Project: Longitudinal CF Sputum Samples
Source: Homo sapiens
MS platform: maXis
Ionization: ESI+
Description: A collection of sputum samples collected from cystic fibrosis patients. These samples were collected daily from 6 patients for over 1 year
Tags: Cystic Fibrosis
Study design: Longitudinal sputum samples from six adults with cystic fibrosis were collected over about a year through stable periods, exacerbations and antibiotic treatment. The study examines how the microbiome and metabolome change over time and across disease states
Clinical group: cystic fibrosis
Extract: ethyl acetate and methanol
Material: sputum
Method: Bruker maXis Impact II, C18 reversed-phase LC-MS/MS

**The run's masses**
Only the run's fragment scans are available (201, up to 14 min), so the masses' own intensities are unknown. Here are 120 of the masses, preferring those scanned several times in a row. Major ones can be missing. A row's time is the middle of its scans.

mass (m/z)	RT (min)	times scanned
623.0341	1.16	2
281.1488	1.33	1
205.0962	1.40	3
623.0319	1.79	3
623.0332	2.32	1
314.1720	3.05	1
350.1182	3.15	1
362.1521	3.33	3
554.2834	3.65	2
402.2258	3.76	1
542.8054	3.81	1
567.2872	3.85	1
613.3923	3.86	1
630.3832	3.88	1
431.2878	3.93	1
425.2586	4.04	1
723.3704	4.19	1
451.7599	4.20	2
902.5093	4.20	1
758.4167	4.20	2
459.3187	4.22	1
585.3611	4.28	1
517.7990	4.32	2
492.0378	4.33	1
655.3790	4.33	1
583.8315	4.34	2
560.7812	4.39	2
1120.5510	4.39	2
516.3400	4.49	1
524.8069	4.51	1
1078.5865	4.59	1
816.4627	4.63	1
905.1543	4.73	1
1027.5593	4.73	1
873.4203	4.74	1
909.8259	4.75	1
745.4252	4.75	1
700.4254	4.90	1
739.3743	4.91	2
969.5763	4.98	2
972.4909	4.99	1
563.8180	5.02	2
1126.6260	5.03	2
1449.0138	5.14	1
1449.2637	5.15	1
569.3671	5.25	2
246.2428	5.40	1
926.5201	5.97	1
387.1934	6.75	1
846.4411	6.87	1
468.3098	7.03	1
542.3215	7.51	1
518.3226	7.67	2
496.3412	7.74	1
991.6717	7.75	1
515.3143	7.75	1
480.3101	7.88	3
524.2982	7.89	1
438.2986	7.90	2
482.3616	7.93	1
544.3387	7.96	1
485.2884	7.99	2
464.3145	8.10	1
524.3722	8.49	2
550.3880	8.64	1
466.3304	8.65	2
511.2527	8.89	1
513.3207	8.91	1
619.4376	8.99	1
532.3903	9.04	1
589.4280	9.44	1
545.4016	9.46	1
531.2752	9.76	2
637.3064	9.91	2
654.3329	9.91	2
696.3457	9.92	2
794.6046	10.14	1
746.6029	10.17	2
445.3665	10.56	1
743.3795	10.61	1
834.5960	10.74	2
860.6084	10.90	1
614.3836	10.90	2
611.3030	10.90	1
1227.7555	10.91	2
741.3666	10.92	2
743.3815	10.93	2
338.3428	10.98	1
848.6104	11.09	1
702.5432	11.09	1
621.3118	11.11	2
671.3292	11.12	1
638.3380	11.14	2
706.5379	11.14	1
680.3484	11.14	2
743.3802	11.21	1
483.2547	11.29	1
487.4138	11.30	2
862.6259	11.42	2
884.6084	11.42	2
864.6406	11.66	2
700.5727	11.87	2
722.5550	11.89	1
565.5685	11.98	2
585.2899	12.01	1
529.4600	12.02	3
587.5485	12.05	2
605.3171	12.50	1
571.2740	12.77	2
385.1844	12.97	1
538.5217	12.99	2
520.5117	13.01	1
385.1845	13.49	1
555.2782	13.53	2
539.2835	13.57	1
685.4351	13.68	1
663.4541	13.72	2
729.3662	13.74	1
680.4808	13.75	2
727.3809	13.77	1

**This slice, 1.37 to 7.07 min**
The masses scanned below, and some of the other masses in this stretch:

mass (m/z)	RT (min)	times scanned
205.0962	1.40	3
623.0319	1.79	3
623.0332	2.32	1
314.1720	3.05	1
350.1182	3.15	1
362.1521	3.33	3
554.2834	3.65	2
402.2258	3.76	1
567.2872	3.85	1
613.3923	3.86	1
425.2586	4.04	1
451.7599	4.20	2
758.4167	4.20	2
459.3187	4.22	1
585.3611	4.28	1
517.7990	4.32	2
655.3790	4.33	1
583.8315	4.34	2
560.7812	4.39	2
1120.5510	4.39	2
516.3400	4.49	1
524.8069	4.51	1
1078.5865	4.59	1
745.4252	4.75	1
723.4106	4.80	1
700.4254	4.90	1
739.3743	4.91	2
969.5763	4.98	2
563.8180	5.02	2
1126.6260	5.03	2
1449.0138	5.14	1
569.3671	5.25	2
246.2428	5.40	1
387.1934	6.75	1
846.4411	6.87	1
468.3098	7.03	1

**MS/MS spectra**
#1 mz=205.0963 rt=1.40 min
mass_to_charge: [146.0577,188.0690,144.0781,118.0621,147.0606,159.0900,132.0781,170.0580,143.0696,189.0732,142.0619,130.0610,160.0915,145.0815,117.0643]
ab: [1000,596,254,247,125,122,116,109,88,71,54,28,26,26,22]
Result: Neutral losses: NH3 to 188.0690, H2O + NH3 to 170.0580, CH2O2 to 159.0900. Formula: undetermined. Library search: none.

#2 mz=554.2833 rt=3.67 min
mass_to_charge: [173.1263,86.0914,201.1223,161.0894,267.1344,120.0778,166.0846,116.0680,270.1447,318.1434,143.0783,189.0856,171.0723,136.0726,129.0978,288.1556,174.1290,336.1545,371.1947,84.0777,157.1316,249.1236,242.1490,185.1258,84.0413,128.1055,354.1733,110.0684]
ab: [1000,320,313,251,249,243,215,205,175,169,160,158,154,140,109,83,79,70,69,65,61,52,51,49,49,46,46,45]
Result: Ion C25H40N5O9+, likely [M+H]+ of C25H39N5O9; structure open.
Peak assignments: 166.0846 = C7H10N4O+•; 242.1490 = C11H20N3O3+; 249.1236 = C13H17N2O3+; 267.1344 = C13H19N2O4+; 270.1447 = C12H20N3O4+; 288.1556 = C12H22N3O5+; 336.1545 = C16H22N3O5+
Ranked candidates for C25H39N5O9 [M+H]+: CC(C)CC(NC(=O)C(N)CO)C(=O)NC(CO)C(=O)NC(C(=O)NC(Cc1ccccc1)C(=O)O)C(C)O (in silico), p=0.07; CCC(C)C(NC(=O)C(N)CO)C(=O)NC(CO)C(=O)NC(C(=O)NC(Cc1ccccc1)C(=O)O)C(C)O (in silico), p=0.04; other, p=0.89

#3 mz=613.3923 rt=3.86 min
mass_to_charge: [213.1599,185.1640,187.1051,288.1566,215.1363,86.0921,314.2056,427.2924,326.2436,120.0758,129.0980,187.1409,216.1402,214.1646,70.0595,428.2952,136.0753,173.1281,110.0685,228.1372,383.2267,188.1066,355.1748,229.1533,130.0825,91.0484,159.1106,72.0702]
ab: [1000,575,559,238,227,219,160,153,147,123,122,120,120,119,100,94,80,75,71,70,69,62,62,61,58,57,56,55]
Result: Ion C29H53N6O8+, likely [M+H]+ of C29H52N6O8; structure open. Class: Polypeptides.
Peak assignments: 120.0758 = C3H10N3O2+; 136.0753 = C8H10NO+; 173.1281 = C8H17N2O2+; 185.1640 = C10H21N2O+; 213.1599 = C11H21N2O2+; 314.2056 = C13H26N6O3+•; 326.2436 = C17H32N3O3+; 355.1748 = C18H27O7+; 427.2924 = C21H39N4O5+

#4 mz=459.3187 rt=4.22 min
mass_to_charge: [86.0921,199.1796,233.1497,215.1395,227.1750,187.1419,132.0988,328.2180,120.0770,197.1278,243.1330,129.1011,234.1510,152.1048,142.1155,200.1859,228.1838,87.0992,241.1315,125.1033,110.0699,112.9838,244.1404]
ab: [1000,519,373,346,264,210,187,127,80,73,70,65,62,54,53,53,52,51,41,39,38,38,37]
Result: Ion C22H43N4O6+, likely [M+H]+ of C22H42N4O6; structure open.

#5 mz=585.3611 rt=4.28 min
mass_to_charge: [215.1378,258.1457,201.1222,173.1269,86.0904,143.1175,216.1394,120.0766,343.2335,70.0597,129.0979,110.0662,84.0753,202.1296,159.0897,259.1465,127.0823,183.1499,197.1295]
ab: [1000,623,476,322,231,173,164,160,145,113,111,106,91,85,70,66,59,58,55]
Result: Ion C27H49N6O8+, likely [M+H]+ of C27H48N6O8; structure open. Class: Polypeptides. A better scan would help confirm this.
Peak assignments: 120.0766 = C3H10N3O2+; 143.1175 = C7H15N2O+; 183.1499 = C10H19N2O+; 202.1296 = C7H16N5O2+; 343.2335 = C16H31N4O4+

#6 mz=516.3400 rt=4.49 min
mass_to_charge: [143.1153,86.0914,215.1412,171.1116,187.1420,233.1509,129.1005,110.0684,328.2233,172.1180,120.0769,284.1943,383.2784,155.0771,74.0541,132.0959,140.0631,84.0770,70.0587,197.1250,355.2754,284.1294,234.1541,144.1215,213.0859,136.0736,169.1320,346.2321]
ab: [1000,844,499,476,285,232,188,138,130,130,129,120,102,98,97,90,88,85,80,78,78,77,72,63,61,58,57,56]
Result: Composition C24H46N5O7+; not identified further. A better scan would help confirm this.

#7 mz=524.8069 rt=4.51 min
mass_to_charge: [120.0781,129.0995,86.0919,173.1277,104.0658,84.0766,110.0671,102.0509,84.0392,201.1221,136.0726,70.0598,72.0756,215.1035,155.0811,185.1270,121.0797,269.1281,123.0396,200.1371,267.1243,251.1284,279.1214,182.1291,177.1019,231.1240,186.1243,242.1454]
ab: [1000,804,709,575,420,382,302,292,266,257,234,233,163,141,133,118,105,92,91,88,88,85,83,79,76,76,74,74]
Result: By mass alone: 155.0811 C7H11N2O2+. Formula: undetermined. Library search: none.

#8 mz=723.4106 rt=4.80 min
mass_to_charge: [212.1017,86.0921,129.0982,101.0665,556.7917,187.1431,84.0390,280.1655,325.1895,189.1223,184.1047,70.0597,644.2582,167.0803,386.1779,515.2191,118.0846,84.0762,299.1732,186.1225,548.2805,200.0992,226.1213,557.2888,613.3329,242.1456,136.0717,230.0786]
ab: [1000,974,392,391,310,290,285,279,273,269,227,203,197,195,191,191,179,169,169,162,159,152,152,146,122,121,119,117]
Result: Formula: undetermined. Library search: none.

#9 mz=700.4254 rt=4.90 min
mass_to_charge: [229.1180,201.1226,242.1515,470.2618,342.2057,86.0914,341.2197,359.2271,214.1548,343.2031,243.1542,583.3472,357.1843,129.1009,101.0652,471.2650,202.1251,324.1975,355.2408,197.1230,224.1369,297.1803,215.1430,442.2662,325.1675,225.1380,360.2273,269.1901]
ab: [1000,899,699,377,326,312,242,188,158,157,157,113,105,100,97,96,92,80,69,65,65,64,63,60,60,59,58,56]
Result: Ion C32H58N7O10+, likely [M+H]+ of C32H57N7O10; structure open. Class: Carboxylic acids and derivatives.
Peak assignments: 201.1226 = C9H17N2O3+; 214.1548 = C10H20N3O2+; 215.1430 = C15H19O+; 225.1380 = C15H17N2+; 229.1180 = C10H17N2O4+; 269.1901 = C19H25O+; 297.1803 = C15H25N2O4+; 342.2057 = C21H28NO3+; 343.2031 = C23H25N3+•; 355.2408 = C27H31+; 357.1843 = C25H25O2+; 359.2271 = C14H29N7O4+•; 360.2273 = C20H30N3O3+; 470.2618 = C21H36N5O7+

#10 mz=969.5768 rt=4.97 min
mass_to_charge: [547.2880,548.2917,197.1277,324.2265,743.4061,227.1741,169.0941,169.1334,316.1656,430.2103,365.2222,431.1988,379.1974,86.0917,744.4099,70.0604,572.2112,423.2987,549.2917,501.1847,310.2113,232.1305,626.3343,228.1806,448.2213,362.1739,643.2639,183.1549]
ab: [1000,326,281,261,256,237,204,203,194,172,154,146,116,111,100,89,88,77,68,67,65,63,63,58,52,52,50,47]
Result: Tentative composition C48H77N10O11+.
Peak assignments: 169.1334 = C9H17N2O+; 197.1277 = C10H17N2O2+; 232.1305 = C10H14N7+; 316.1656 = C17H22N3O3+; 365.2222 = C23H29N2O2+; 423.2987 = C23H35N8+; 430.2103 = C22H24N9O+

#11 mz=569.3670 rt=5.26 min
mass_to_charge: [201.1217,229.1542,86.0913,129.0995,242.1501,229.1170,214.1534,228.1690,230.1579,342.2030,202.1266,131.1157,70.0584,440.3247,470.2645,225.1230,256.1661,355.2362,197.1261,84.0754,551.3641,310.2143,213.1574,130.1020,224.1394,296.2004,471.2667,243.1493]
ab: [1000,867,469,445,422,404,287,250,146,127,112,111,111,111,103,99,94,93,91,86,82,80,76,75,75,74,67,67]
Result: Ion C27H49N6O7+, likely [M+H]+ of C27H48N6O7; structure open.
Peak assignments: 224.1394 = C11H18N3O2+; 225.1230 = C11H17N2O3+; 229.1170 = C8H15N5O3+•; 229.1542 = C11H21N2O3+; 242.1501 = C11H20N3O3+; 243.1493 = C15H19N2O+; 256.1661 = C12H22N3O3+; 296.2004 = C20H26NO+; 342.2030 = C16H28N3O5+

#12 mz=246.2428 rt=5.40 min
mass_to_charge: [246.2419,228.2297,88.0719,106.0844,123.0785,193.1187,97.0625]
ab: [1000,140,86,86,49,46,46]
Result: Composition C14H32NO2+; not identified further. A better scan would help confirm this.

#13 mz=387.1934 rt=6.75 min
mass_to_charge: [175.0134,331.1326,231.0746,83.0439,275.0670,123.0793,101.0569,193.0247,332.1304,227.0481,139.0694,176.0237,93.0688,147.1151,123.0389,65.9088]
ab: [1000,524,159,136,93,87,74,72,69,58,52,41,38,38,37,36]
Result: Tentative composition C21H27N2O5+. A better scan would help confirm this.
Peak assignments: 193.0247 = C8H5N2O4+; 275.0670 = C13H11N2O5+

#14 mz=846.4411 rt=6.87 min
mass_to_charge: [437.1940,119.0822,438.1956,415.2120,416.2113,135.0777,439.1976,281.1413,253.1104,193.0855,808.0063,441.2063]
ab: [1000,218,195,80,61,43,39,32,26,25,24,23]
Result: Tentative composition C48H64NO12+. This ion alone may not settle the call.
Peak assignments: 415.2120 = C24H31O6+; 416.2113 = C16H34NO11+; 437.1940 = C26H29O6+

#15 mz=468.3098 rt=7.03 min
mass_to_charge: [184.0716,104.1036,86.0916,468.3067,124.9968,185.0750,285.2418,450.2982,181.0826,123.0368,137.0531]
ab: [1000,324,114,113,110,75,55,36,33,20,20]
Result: Composition C22H47NO7P+; not identified further. A better scan would help confirm this.

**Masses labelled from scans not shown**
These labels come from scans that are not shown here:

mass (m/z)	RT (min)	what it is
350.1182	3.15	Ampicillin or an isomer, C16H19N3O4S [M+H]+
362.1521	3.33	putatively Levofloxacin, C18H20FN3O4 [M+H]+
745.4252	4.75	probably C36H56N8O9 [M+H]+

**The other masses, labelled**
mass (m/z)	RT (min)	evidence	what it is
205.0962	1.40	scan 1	no label
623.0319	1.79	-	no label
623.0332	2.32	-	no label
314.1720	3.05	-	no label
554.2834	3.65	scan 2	probably C25H39N5O9 [M+H]+
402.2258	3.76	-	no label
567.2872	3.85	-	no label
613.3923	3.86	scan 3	probably C29H52N6O8 [M+H]+
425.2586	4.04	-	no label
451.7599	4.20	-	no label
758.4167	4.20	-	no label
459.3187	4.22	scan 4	probably C22H42N4O6 [M+H]+
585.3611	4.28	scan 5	probably C27H48N6O8 [M+H]+
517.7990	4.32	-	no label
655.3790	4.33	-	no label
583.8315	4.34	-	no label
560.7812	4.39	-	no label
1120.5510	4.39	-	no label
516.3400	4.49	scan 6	probably C24H46N5O7+
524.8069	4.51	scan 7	no label
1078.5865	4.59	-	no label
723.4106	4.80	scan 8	no label
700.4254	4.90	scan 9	probably C32H57N7O10 [M+H]+
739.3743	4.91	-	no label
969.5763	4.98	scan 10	tentatively C48H77N10O11+
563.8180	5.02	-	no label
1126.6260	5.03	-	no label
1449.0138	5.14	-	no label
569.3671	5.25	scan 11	probably C27H48N6O7 [M+H]+
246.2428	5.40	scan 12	probably C14H32NO2+
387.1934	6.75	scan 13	tentatively C21H27N2O5+
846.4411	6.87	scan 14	tentatively C48H64NO12+
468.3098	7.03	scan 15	probably C22H47NO7P+